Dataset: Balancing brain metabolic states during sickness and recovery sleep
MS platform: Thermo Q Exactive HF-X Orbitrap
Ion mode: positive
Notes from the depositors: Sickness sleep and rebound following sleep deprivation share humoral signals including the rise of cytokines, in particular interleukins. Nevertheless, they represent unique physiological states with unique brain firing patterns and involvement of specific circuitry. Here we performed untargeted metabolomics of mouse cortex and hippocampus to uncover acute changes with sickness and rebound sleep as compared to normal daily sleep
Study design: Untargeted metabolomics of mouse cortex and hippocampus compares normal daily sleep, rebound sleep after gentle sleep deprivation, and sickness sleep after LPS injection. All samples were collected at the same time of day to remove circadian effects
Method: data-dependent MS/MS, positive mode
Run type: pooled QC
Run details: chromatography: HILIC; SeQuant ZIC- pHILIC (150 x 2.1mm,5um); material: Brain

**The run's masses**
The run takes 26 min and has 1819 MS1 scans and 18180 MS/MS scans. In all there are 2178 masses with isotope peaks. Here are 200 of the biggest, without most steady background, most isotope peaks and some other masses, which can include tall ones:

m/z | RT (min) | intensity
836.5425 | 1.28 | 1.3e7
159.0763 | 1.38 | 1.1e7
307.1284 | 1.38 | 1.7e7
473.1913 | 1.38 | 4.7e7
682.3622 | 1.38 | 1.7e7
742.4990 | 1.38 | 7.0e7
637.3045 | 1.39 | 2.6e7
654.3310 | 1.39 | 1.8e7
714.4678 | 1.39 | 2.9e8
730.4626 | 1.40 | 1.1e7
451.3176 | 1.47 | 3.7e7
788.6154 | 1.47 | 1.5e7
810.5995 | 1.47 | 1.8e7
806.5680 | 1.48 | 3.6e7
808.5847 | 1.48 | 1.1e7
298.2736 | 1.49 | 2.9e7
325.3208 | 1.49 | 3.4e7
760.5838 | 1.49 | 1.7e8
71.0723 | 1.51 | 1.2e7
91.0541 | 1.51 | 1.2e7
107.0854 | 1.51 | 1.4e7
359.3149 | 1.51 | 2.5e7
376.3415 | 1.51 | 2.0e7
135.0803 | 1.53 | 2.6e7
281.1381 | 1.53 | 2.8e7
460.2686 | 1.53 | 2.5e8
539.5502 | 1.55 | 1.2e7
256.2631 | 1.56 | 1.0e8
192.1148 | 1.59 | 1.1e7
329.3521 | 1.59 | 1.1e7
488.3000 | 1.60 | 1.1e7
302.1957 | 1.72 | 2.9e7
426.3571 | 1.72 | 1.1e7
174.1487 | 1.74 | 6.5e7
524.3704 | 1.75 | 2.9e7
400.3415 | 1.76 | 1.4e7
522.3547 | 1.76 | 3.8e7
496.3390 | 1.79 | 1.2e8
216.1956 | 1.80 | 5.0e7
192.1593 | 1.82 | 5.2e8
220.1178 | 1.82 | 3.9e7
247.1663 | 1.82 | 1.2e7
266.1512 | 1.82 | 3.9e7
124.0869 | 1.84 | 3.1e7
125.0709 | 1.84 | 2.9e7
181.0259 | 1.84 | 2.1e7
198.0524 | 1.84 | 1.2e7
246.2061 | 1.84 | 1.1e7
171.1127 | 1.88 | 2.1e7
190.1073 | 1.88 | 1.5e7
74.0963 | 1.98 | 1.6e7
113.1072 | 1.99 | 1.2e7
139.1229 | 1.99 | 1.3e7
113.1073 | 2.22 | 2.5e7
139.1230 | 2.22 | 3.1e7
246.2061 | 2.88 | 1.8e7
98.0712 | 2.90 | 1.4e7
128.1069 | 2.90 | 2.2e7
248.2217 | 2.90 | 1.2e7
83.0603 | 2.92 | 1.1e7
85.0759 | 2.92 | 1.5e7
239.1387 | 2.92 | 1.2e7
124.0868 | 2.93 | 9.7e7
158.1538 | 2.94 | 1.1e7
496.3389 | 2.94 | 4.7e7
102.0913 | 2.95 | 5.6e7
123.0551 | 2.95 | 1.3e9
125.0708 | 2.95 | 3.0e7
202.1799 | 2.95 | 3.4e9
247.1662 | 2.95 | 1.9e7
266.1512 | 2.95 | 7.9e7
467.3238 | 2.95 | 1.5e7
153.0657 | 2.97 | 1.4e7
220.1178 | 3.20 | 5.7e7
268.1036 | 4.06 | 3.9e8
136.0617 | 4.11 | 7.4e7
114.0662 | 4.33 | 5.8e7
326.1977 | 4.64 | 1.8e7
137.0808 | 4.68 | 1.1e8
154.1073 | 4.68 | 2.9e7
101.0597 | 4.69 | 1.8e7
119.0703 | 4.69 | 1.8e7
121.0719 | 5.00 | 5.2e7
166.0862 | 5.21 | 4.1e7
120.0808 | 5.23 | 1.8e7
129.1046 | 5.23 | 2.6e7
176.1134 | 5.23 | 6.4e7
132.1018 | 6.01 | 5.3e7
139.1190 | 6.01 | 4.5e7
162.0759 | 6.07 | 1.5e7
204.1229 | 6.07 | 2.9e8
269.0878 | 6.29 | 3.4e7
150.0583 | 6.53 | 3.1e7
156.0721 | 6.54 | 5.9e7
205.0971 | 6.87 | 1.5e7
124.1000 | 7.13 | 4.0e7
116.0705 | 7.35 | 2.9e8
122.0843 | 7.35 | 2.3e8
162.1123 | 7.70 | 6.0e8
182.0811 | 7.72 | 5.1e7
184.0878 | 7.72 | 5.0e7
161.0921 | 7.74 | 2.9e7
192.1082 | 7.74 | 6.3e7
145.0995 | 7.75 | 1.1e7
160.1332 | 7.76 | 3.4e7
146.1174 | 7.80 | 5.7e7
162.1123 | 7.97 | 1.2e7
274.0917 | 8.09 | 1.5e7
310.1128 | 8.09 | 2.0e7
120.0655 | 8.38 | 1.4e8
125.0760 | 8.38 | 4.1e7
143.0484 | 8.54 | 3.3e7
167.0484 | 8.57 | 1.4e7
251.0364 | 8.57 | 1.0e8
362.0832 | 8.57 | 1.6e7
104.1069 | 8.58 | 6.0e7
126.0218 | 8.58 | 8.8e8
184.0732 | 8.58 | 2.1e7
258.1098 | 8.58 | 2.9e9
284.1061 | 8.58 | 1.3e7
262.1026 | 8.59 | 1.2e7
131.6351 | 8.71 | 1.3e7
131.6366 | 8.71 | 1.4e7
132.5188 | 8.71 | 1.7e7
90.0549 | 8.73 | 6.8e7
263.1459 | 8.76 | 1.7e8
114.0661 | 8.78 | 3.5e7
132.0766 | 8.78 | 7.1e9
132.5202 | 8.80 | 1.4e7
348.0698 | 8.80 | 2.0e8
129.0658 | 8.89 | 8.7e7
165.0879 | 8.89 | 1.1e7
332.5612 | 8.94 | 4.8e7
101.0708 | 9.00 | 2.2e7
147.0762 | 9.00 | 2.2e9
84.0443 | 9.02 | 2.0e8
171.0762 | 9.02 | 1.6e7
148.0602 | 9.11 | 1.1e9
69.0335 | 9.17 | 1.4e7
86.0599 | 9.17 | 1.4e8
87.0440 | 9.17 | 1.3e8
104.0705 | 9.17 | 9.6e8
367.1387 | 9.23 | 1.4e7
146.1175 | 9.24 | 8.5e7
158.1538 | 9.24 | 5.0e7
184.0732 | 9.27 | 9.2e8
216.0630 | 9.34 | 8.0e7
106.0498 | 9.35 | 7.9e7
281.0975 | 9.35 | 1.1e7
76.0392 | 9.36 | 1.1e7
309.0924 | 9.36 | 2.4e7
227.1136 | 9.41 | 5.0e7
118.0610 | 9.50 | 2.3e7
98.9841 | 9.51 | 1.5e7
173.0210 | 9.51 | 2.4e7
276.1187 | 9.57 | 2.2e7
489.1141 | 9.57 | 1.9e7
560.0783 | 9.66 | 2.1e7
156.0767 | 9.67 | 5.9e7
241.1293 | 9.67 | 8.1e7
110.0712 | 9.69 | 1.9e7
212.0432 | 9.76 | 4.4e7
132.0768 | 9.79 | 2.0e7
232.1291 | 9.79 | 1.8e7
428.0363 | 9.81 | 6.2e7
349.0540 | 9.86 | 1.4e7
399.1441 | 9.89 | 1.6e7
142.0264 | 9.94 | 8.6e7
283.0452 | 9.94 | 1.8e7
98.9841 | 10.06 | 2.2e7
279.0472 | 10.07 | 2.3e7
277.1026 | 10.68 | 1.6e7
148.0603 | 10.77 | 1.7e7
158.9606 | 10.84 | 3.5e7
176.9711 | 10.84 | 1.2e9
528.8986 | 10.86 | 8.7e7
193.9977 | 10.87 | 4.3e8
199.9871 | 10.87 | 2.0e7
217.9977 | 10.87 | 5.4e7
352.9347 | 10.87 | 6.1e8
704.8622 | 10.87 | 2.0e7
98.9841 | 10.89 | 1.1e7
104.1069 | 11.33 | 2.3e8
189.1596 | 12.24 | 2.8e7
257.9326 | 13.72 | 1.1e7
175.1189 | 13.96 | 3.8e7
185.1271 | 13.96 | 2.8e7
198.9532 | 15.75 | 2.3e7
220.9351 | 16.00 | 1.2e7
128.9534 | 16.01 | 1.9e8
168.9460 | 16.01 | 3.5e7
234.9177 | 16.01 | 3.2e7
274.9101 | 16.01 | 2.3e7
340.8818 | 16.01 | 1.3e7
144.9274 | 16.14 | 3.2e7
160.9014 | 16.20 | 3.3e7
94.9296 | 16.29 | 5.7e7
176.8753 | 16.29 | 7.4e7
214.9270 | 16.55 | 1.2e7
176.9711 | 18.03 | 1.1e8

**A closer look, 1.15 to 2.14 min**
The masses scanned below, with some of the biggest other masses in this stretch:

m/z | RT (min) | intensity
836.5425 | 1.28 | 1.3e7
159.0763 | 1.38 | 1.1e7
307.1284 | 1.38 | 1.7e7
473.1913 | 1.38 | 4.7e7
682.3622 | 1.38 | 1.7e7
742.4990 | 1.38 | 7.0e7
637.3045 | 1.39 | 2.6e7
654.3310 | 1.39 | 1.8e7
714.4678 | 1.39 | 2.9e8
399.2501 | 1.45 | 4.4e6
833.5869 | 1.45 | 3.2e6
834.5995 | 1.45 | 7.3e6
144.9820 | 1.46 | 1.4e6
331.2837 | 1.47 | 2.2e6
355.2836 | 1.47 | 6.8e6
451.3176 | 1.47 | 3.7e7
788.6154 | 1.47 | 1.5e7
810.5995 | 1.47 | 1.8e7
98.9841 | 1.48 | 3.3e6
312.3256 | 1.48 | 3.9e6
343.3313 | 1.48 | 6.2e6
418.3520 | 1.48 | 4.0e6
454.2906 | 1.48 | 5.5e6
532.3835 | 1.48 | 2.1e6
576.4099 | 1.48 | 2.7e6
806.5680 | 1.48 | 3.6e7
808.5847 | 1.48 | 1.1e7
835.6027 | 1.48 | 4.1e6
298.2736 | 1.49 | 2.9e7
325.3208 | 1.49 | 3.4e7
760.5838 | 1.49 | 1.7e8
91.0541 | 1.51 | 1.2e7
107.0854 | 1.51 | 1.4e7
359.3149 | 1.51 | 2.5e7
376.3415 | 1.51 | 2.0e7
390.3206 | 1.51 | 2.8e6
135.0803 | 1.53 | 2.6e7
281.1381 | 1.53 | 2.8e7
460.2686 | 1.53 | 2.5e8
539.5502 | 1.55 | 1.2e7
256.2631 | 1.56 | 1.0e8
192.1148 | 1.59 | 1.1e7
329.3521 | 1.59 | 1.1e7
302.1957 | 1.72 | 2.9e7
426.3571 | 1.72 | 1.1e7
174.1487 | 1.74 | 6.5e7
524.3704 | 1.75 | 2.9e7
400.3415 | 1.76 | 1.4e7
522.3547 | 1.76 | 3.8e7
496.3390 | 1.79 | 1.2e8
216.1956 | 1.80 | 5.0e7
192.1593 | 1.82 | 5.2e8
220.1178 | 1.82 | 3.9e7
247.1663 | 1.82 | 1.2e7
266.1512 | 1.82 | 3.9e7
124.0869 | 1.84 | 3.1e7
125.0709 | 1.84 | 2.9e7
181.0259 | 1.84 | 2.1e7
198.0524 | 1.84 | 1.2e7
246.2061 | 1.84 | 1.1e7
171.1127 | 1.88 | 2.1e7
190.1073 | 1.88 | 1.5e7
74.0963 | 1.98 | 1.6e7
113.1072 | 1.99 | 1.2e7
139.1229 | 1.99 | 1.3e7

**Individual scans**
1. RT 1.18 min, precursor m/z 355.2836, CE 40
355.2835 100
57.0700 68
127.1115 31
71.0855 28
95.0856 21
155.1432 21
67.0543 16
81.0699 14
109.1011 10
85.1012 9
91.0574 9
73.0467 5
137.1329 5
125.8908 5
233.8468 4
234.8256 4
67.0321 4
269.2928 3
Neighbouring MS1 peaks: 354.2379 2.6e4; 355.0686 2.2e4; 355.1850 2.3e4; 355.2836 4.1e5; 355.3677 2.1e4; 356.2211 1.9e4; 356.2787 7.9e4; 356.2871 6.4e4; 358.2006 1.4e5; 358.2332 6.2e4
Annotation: The ion is C21H39O4+.
Peaks:
- m/z 57.0700 C4H9+
- m/z 67.0543 C5H7+
- m/z 71.0855 C5H11+
- m/z 81.0699 C6H9+
- m/z 85.1012 C6H13+
- m/z 95.0856 C7H11+
- m/z 109.1011 C8H13+
- m/z 127.1115 C8H15O+
- m/z 137.1329 C10H17+
- m/z 155.1432 C10H19O+
- m/z 355.2835 precursor

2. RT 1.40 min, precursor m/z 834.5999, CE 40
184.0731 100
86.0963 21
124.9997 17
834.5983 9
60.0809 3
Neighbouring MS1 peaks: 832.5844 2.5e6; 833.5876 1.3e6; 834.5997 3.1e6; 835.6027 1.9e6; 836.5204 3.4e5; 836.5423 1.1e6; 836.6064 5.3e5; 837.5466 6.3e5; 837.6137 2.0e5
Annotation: Level 3: PC 40:6 | C48H84NO8P | [M+H]+.
Peaks:
- m/z 86.0963 C5H12N+
- m/z 124.9997 C2H6O4P+
- m/z 184.0731 C5H15NO4P+
- m/z 834.5983 precursor

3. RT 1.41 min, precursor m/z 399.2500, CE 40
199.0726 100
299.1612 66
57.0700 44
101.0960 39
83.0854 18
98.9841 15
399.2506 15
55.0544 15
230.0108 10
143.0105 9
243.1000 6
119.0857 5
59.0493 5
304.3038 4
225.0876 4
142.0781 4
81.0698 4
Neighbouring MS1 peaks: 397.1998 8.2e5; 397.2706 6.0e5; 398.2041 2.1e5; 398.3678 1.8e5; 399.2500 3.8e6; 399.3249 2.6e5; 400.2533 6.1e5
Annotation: [M+H]+ of C18H39O7P; best candidate, uncertain: Tri(butoxyethyl)phosphate, CCCCOCCOP(=O)(OCCOCCCC)OCCOCCCC. Class: Organic phosphoric acids and derivatives.
Ranked candidates for C18H39O7P [M+H]+:
- Tri(butoxyethyl)phosphate, CCCCOCCOP(=O)(OCCOCCCC)OCCOCCCC (0.64)
- other (0.36)
Peaks:
- m/z 55.0544 C4H7+
- m/z 57.0700 C4H9+
- m/z 59.0493 C3H7O+
- m/z 83.0854 C6H11+
- m/z 98.9841 H4O4P+
- m/z 101.0960 C6H13O+
- m/z 119.0857 C9H11+
- m/z 143.0105 C2H8O5P+
- m/z 199.0726 C6H16O5P+
- m/z 225.0876 C8H18O5P+ (loss of C10H22O2)
- m/z 299.1612 C12H28O6P+ (loss of C6H12O)
- m/z 399.2506 precursor

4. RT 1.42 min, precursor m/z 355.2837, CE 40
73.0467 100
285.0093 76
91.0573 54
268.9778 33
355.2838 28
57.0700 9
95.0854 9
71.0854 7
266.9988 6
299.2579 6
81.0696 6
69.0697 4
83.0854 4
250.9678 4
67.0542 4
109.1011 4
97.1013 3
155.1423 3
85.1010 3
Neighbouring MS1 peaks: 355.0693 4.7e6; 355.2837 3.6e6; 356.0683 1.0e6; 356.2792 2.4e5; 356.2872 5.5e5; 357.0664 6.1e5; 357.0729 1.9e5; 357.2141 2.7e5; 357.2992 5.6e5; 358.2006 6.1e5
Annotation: Likely siloxane background ion. The spectrum may be mixed.

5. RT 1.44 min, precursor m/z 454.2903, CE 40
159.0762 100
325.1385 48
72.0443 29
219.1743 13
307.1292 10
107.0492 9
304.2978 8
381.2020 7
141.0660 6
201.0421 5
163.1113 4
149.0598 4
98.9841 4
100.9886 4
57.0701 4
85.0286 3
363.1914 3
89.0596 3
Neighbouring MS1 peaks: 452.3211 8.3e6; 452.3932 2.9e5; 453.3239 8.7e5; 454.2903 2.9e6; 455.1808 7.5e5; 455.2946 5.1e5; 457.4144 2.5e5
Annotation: C23H40N3O6+; most likely C23H36N2O6 as [M+NH4]+. No structure assigned. Class: Carboxylic acids and derivatives.
Ranked candidates for C23H36N2O6 [M+NH4]+:
- CC(C)(C)c1cc(CCC(=O)OCCNC(=O)C(=O)NCCO)cc(C(C)(C)C)c1O (in silico) (0.23)
- other (0.77)
Peaks:
- m/z 72.0443 C3H6NO+
- m/z 107.0492 C7H7O+
- m/z 141.0660 C6H9N2O2+
- m/z 149.0598 C9H9O2+
- m/z 159.0762 C6H11N2O3+
- m/z 163.1113 C11H15O+
- m/z 219.1743 C15H23O+
- m/z 325.1385 C15H21N2O6+ (loss of C8H19N)
- m/z 381.2020 C19H29N2O6+ (loss of C4H11N)

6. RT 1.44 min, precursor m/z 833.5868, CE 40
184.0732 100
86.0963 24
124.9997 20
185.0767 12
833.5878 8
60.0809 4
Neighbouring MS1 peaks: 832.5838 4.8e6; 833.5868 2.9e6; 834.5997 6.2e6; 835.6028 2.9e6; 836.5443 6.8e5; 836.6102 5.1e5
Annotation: Probably PC 40:7, C48H82NO8P, as [M+H]+. What was isolated is the M+1 isotope of that ion.

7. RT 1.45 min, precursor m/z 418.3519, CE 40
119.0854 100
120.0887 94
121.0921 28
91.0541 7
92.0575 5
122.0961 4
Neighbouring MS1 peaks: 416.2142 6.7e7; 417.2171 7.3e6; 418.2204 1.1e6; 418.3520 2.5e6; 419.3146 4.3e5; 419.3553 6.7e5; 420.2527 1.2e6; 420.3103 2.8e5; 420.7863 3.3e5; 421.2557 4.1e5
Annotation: Low-mass fragments fit 119.0854 C9H11+, 91.0541 C7H7+.

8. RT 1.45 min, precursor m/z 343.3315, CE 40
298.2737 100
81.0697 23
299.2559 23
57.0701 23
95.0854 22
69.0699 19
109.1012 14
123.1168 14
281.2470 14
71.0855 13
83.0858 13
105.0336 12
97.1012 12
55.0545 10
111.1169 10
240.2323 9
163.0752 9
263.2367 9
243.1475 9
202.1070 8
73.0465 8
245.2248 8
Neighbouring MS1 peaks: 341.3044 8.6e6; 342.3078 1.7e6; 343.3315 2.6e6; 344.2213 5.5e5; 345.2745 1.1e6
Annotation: Tentative composition C20H43N2O2+. This spectrum alone may not be enough to confirm it.
Peaks:
- m/z 55.0545 C4H7+
- m/z 57.0701 C4H9+
- m/z 69.0699 C5H9+
- m/z 71.0855 C5H11+
- m/z 81.0697 C6H9+
- m/z 83.0858 C6H11+
- m/z 95.0854 C7H11+
- m/z 97.1012 C7H13+
- m/z 109.1012 C8H13+
- m/z 111.1169 C8H15+
- m/z 123.1168 C9H15+
- m/z 240.2323 C15H30NO+ (loss of C5H13NO)
- m/z 298.2737 C18H36NO2+ (loss of C2H7N)

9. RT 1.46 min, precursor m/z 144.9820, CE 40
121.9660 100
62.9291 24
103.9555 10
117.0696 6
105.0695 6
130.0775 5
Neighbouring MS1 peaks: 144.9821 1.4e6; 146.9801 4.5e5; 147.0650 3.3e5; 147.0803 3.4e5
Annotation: Likely inorganic or metal-containing ion. A better scan would help confirm this.

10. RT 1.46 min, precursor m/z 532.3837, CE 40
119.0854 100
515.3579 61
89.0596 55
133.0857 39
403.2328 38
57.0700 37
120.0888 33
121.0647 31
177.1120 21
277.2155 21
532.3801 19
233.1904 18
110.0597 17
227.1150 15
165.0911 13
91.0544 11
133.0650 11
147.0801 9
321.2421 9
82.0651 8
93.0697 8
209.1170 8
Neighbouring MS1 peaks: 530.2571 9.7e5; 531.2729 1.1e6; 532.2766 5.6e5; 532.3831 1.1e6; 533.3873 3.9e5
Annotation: [M+NH4]+ of C28H50O8, probably CC(C)(C)CC(C)(C)c1ccc(OCCOCCOCCOCCOCCOCCOCCO)cc1. Class: Benzene and substituted derivatives.
Ranked candidates for C28H50O8 [M+NH4]+:
- CC(C)(C)CC(C)(C)c1ccc(OCCOCCOCCOCCOCCOCCOCCO)cc1 (0.74)
- other (0.26)
Peaks:
- m/z 57.0700 C4H9+
- m/z 91.0544 C7H7+
- m/z 93.0697 C7H9+
- m/z 119.0854 C9H11+
- m/z 121.0647 C8H9O+
- m/z 133.0650 C9H9O+
- m/z 147.0801 C10H11O+
- m/z 165.0911 C10H13O2+
- m/z 209.1170 C12H17O3+
- m/z 227.1150 C11H17NO4+•
- m/z 233.1904 C16H25O+
- m/z 277.2155 C18H29O2+
- m/z 403.2328 C20H35O8+ (loss of C8H19N)
- m/z 515.3579 C28H51O8+ (loss of NH3)
- m/z 532.3801 precursor

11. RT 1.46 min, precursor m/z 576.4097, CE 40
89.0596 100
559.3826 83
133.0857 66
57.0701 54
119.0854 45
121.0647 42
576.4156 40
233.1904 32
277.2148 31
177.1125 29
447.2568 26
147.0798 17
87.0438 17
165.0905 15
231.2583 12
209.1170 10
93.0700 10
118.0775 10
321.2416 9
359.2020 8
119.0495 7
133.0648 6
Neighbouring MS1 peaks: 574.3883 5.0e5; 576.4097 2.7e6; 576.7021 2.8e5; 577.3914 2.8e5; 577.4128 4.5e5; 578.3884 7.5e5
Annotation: [M+NH4]+ of C30H54O9; best candidate, uncertain: Anapoe-X-114, CC(C)(C)CC(C)(C)c1ccc(OCCOCCOCCOCCOCCOCCOCCOCCO)cc1.
Ranked candidates for C30H54O9 [M+NH4]+:
- Anapoe-X-114, CC(C)(C)CC(C)(C)c1ccc(OCCOCCOCCOCCOCCOCCOCCOCCO)cc1 (0.52)
- CCCCCCCCc1ccc(OCCOCCOCCOCCOCCOCCOCCOCCO)cc1 (0.11)
- other (0.37)
Peaks:
- m/z 57.0701 C4H9+
- m/z 87.0438 C4H7O2+
- m/z 89.0596 C4H9O2+
- m/z 93.0700 C7H9+
- m/z 119.0495 C8H7O+
- m/z 119.0854 C9H11+
- m/z 121.0647 C8H9O+
- m/z 133.0648 C9H9O+
- m/z 133.0857 C6H13O3+
- m/z 147.0798 C10H11O+
- m/z 165.0905 C10H13O2+
- m/z 177.1125 C8H17O4+
- m/z 209.1170 C12H17O3+
- m/z 233.1904 C16H25O+
- m/z 447.2568 C22H39O9+ (loss of C8H19N)
- m/z 559.3826 C30H55O9+ (loss of NH3)
- m/z 576.4156 precursor

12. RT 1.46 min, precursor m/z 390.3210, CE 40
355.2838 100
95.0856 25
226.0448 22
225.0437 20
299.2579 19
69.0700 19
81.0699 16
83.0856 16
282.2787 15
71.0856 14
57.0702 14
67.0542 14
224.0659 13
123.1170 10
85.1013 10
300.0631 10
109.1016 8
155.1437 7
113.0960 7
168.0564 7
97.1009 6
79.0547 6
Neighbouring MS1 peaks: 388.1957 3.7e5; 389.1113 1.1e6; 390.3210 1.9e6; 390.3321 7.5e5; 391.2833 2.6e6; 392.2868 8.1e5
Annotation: A weak lead: MG 18:1;O, C21H40O5, [M+NH4]+.
Peaks:
- m/z 57.0702 C4H9+
- m/z 67.0542 C5H7+
- m/z 69.0700 C5H9+
- m/z 71.0856 C5H11+
- m/z 79.0547 C6H7+
- m/z 81.0699 C6H9+
- m/z 83.0856 C6H11+
- m/z 85.1013 C6H13+
- m/z 95.0856 C7H11+
- m/z 97.1009 C7H13+
- m/z 109.1016 C8H13+
- m/z 113.0960 C7H13O+
- m/z 123.1170 C9H15+
- m/z 155.1437 C10H19O+
- m/z 282.2787 C18H36NO+ (loss of C3H8O4)
- m/z 299.2579 C18H35O3+ (loss of C3H9NO2)
- m/z 355.2838 C21H39O4+ (loss of H2O + NH3)

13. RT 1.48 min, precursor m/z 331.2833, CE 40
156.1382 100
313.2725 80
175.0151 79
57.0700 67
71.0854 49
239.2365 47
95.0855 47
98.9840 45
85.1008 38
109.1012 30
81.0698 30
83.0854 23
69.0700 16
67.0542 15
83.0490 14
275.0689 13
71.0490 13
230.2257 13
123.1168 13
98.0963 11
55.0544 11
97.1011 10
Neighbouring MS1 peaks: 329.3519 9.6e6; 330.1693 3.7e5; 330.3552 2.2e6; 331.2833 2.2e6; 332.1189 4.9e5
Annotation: Tentative composition C19H39O4+.
Peaks:
- m/z 55.0544 C4H7+
- m/z 57.0700 C4H9+
- m/z 67.0542 C5H7+
- m/z 69.0700 C5H9+
- m/z 71.0490 C4H7O+
- m/z 71.0854 C5H11+
- m/z 81.0698 C6H9+
- m/z 83.0490 C5H7O+
- m/z 83.0854 C6H11+
- m/z 85.1008 C6H13+
- m/z 95.0855 C7H11+
- m/z 97.1011 C7H13+
- m/z 109.1012 C8H13+
- m/z 123.1168 C9H15+
- m/z 239.2365 C16H31O+ (loss of C3H8O3)
- m/z 313.2725 C19H37O3+ (loss of H2O)

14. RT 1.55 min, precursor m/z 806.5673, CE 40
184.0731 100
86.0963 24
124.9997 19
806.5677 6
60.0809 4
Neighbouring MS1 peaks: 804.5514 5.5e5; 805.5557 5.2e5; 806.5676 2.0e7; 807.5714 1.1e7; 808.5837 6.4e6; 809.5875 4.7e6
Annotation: Lipid: PC 38:6 (C46H80NO8P, [M+H]+).
Peaks:
- m/z 60.0809 C3H10N+
- m/z 86.0963 C5H12N+
- m/z 124.9997 C2H6O4P+
- m/z 184.0731 C5H15NO4P+
- m/z 806.5677 precursor

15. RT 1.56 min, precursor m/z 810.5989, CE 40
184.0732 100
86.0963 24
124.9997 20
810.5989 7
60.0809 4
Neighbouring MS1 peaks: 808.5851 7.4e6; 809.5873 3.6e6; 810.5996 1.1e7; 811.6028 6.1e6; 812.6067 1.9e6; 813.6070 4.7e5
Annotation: The ion is C44H86NNaO8P+. Class: Glycerophospholipids. This ion alone may not settle the call.
Peaks:
- m/z 86.0963 C5H12N+
- m/z 810.5989 precursor

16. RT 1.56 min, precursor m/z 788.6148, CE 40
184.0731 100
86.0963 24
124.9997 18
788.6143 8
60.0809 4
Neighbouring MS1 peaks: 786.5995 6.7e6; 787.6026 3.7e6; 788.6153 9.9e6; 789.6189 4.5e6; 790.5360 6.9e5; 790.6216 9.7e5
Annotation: phosphatidylcholine; PC 36:1; C44H86NO8P; [M+H]+. Sum composition; the individual chains are not resolved.
Peaks:
- m/z 86.0963 C5H12N+
- m/z 124.9997 C2H6O4P+
- m/z 184.0731 C5H15NO4P+
- m/z 788.6143 precursor

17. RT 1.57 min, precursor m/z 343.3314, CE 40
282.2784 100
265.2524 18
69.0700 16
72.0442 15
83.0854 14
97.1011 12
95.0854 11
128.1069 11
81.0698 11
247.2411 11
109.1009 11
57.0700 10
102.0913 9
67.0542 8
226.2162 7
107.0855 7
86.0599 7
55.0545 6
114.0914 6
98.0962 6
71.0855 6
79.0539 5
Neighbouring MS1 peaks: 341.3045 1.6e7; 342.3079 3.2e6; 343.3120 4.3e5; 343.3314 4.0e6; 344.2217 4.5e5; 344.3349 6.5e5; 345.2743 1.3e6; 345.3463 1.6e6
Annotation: Tentative composition C20H43N2O2+. A better scan would help confirm this.
Peaks:
- m/z 55.0545 C4H7+
- m/z 57.0700 C4H9+
- m/z 67.0542 C5H7+
- m/z 69.0700 C5H9+
- m/z 71.0855 C5H11+
- m/z 72.0442 C3H6NO+
- m/z 79.0539 C6H7+
- m/z 81.0698 C6H9+
- m/z 83.0854 C6H11+
- m/z 86.0599 C4H8NO+
- m/z 95.0854 C7H11+
- m/z 97.1011 C7H13+
- m/z 98.0962 C6H12N+
- m/z 102.0913 C5H12NO+
- m/z 107.0855 C8H11+
- m/z 109.1009 C8H13+
- m/z 114.0914 C6H12NO+
- m/z 128.1069 C7H14NO+
- m/z 226.2162 C14H28NO+ (loss of C6H15NO)
- m/z 247.2411 C18H31+
- m/z 265.2524 C18H33O+
- m/z 282.2784 C18H36NO+ (loss of C2H7NO)

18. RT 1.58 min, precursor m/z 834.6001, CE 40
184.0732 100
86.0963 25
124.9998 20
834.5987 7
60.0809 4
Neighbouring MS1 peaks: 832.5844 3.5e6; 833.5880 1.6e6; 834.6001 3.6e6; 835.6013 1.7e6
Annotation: Lipid: PC 40:6 (C48H84NO8P, [M+H]+).
Peaks:
- m/z 60.0809 C3H10N+
- m/z 86.0963 C5H12N+
- m/z 124.9998 C2H6O4P+
- m/z 184.0732 C5H15NO4P+
- m/z 834.5987 precursor

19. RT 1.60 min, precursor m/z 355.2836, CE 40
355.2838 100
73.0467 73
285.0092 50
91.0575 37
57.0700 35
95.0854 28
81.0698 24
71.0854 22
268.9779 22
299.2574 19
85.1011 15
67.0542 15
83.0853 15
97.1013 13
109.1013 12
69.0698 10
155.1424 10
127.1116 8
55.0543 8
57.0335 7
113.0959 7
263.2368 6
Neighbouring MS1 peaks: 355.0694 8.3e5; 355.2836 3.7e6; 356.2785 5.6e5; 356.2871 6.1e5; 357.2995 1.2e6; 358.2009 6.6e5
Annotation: Comes out with scan 12, and together they fit one molecule, C21H40O5, as [M+NH4]+ there and [M+H-H2O]+ here. The ion is then C21H39O4+.
Peaks:
- m/z 55.0543 C4H7+
- m/z 57.0335 C3H5O+
- m/z 57.0700 C4H9+
- m/z 67.0542 C5H7+
- m/z 69.0698 C5H9+
- m/z 71.0854 C5H11+
- m/z 81.0698 C6H9+
- m/z 83.0853 C6H11+
- m/z 85.1011 C6H13+
- m/z 95.0854 C7H11+
- m/z 97.1013 C7H13+
- m/z 109.1013 C8H13+
- m/z 113.0959 C7H13O+
- m/z 127.1116 C8H15O+
- m/z 155.1424 C10H19O+
- m/z 263.2368 C18H31O+ (loss of C3H8O3)
- m/z 299.2574 C18H35O3+ (loss of C3H4O)
- m/z 355.2838 precursor

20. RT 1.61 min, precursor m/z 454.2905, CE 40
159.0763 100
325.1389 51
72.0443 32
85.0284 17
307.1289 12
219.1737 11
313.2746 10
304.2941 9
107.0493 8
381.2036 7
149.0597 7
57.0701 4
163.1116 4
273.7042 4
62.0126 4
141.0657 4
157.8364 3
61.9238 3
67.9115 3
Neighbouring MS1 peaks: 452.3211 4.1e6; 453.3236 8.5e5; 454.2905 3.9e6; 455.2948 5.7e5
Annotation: C23H40N3O6+; most likely C23H36N2O6 as [M+NH4]+. No structure assigned. Class: Carboxylic acids and derivatives.
Ranked candidates for C23H36N2O6 [M+NH4]+:
- CC(C)(C)c1cc(CCC(=O)OCCNC(=O)C(=O)NCCO)cc(C(C)(C)C)c1O (in silico) (0.23)
- other (0.77)
Peaks:
- m/z 57.0701 C4H9+
- m/z 72.0443 C3H6NO+
- m/z 85.0284 C4H5O2+
- m/z 107.0493 C7H7O+
- m/z 149.0597 C9H9O2+
- m/z 159.0763 C6H11N2O3+
- m/z 163.1116 C11H15O+
- m/z 219.1737 C15H23O+
- m/z 325.1389 C15H21N2O6+ (loss of C8H19N)

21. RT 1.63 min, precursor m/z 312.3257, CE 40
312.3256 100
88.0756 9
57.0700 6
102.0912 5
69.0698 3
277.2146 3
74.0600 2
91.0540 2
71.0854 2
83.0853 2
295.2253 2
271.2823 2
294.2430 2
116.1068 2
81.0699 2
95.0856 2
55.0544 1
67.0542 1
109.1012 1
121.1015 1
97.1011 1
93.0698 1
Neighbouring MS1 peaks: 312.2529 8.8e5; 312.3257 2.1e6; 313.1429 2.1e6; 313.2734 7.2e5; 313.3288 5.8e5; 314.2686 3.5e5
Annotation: [M+H]+ of C20H41NO; a weak lead is Icosanamide, CCCCCCCCCCCCCCCCCCCC(N)=O or something close to it. Class: Fatty Acyls.
Ranked candidates for C20H41NO [M+H]+:
- Icosanamide, CCCCCCCCCCCCCCCCCCCC(N)=O (0.35)
- other (0.65)
Peaks:
- m/z 55.0544 C4H7+
- m/z 57.0700 C4H9+
- m/z 67.0542 C5H7+
- m/z 69.0698 C5H9+
- m/z 71.0854 C5H11+
- m/z 74.0600 C3H8NO+
- m/z 81.0699 C6H9+
- m/z 83.0853 C6H11+
- m/z 88.0756 C4H10NO+
- m/z 93.0698 C7H9+
- m/z 95.0856 C7H11+
- m/z 97.1011 C7H13+
- m/z 102.0912 C5H12NO+
- m/z 109.1012 C8H13+
- m/z 116.1068 C6H14NO+ (loss of C14H28)
- m/z 121.1015 C9H13+
- m/z 312.3256 precursor

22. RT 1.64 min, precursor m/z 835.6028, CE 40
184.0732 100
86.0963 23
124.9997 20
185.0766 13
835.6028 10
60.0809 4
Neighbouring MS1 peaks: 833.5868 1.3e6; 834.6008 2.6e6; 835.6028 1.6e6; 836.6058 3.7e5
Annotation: Lipid PC 40:6 (C48H84NO8P, [M+H]+); chains and positions are not fixed. What was isolated is the M+1 isotope of that ion.

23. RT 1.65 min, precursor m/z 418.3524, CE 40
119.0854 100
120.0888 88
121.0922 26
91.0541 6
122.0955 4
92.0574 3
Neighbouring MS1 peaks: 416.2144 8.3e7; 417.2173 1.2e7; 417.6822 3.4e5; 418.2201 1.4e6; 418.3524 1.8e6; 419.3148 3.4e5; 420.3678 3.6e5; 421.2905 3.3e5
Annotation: The ion is C23H48NO5+. This ion alone may not settle the call. Some main peaks are unassigned, so the spectrum may be mixed.

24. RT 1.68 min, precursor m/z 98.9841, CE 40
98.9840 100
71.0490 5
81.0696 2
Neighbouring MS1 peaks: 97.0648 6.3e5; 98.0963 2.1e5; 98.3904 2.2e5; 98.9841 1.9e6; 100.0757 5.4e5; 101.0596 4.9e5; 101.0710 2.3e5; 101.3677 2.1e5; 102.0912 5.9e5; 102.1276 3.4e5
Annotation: The ion is H4O4P+. Possibly formed in the source.

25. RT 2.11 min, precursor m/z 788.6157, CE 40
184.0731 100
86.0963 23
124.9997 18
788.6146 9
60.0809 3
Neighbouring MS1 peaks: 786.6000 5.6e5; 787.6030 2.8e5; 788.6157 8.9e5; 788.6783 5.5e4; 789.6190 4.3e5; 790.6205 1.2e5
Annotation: Lipid: PC 36:1 (C44H86NO8P, [M+H]+).
Peaks:
- m/z 86.0963 C5H12N+
- m/z 124.9997 C2H6O4P+
- m/z 184.0731 C5H15NO4P+
- m/z 788.6146 precursor

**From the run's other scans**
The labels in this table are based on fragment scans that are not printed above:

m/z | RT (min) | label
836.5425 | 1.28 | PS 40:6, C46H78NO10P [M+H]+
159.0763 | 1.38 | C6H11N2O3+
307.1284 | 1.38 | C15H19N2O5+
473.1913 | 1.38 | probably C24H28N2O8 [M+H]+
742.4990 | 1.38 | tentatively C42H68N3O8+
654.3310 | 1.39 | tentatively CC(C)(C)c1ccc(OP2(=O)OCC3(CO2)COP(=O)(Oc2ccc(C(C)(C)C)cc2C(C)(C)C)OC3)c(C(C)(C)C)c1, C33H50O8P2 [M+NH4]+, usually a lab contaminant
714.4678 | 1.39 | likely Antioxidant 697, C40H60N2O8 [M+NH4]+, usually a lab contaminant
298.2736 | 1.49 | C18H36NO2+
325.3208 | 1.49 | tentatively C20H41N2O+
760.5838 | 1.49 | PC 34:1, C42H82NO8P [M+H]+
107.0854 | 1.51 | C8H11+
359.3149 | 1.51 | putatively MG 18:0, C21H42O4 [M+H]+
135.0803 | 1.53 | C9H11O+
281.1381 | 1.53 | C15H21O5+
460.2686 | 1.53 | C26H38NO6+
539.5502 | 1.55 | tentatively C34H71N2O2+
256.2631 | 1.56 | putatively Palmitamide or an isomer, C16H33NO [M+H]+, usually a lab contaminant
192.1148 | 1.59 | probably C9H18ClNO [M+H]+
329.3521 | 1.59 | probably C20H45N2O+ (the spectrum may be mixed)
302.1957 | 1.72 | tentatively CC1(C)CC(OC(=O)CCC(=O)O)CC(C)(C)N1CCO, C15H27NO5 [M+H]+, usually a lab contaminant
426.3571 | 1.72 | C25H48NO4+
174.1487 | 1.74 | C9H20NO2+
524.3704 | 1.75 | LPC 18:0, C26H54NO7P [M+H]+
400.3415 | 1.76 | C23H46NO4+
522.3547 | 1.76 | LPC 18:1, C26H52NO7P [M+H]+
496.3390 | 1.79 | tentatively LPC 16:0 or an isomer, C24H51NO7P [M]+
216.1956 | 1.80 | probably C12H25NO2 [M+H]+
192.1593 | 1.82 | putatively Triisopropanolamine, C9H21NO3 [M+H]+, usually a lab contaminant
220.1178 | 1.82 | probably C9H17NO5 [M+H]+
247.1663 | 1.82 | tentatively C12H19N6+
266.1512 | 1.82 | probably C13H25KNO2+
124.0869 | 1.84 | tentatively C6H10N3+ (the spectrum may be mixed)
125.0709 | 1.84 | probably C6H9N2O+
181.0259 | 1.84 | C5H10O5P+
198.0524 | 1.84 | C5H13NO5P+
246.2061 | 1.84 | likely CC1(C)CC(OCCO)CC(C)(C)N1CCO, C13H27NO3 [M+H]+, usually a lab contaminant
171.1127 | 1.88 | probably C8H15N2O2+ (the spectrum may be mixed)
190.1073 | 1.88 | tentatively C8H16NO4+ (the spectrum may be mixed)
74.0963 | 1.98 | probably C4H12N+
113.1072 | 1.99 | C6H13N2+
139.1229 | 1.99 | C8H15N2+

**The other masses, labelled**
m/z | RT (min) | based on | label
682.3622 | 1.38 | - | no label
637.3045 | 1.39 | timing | probably [M+H]+ of the molecule that gives 654.3310 (C33H50O8P2), usually a lab contaminant
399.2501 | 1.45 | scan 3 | tentatively Tri(butoxyethyl)phosphate, C18H39O7P [M+H]+, usually a lab contaminant
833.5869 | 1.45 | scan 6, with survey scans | probably an isotope peak of 832.5837
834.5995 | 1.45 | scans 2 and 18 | PC 40:6, C48H84NO8P [M+H]+
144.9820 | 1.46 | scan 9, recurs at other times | probably an inorganic or metal-containing ion (perhaps background, or a peak's tail)
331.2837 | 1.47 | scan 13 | tentatively C19H39O4+
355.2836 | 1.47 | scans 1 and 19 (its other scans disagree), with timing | probably [M+H-H2O]+ of the molecule that gives 390.3206 (tentatively MG 18:1;O)
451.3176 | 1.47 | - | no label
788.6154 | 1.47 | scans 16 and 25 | PC 36:1, C44H86NO8P [M+H]+
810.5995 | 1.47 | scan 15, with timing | probably [M+Na]+ of the molecule that gives 788.6154 (PC 36:1)
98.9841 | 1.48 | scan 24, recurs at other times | probably H4O4P+ (perhaps background, or a peak's tail)
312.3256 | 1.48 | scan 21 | tentatively Icosanamide or an isomer, C20H41NO [M+H]+
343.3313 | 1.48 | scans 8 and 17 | tentatively C20H43N2O2+
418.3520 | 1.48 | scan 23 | probably C23H48NO5+ (the spectrum may be mixed)
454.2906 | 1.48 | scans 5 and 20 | probably C23H36N2O6 [M+NH4]+
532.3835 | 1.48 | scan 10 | likely CC(C)(C)CC(C)(C)c1ccc(OCCOCCOCCOCCOCCOCCOCCO)cc1, C28H50O8 [M+NH4]+, usually a lab contaminant
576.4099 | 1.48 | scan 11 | tentatively Anapoe-X-114, C30H54O9 [M+NH4]+, usually a lab contaminant
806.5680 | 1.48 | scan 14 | PC 38:6, C46H80NO8P [M+H]+
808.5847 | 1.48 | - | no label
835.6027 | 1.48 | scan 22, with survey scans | probably an isotope peak of 834.5995
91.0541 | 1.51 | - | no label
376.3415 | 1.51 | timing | probably [M+NH4]+ of the molecule that gives 359.3149 (putatively MG 18:0)
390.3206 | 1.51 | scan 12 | tentatively MG 18:1;O, C21H40O5 [M+NH4]+

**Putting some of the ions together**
- At 1.39 min, 2 masses probably come from one molecule, tentatively CC(C)(C)c1ccc(OP2(=O)OCC3(CO2)COP(=O)(Oc2ccc(C(C)(C)C)cc2C(C)(C)C)OC3)c(C(C)(C)C)c1 (C33H50O8P2), usually a lab contaminant: 654.3310 [M+NH4]+ and 637.3045 [M+H]+.
- At 1.47 min, 2 masses probably come from one molecule, PC 36:1 (C44H86NO8P): 788.6154 [M+H]+ and 810.5995 [M+Na]+.
- At 1.51 min, 2 masses probably come from one molecule, putatively MG 18:0 (C21H42O4): 359.3149 [M+H]+ and 376.3415 [M+NH4]+.
- At 1.51 min, 2 masses probably come from one molecule, tentatively MG 18:1;O (C21H40O5): 390.3206 [M+NH4]+ and 355.2836 [M+H-H2O]+.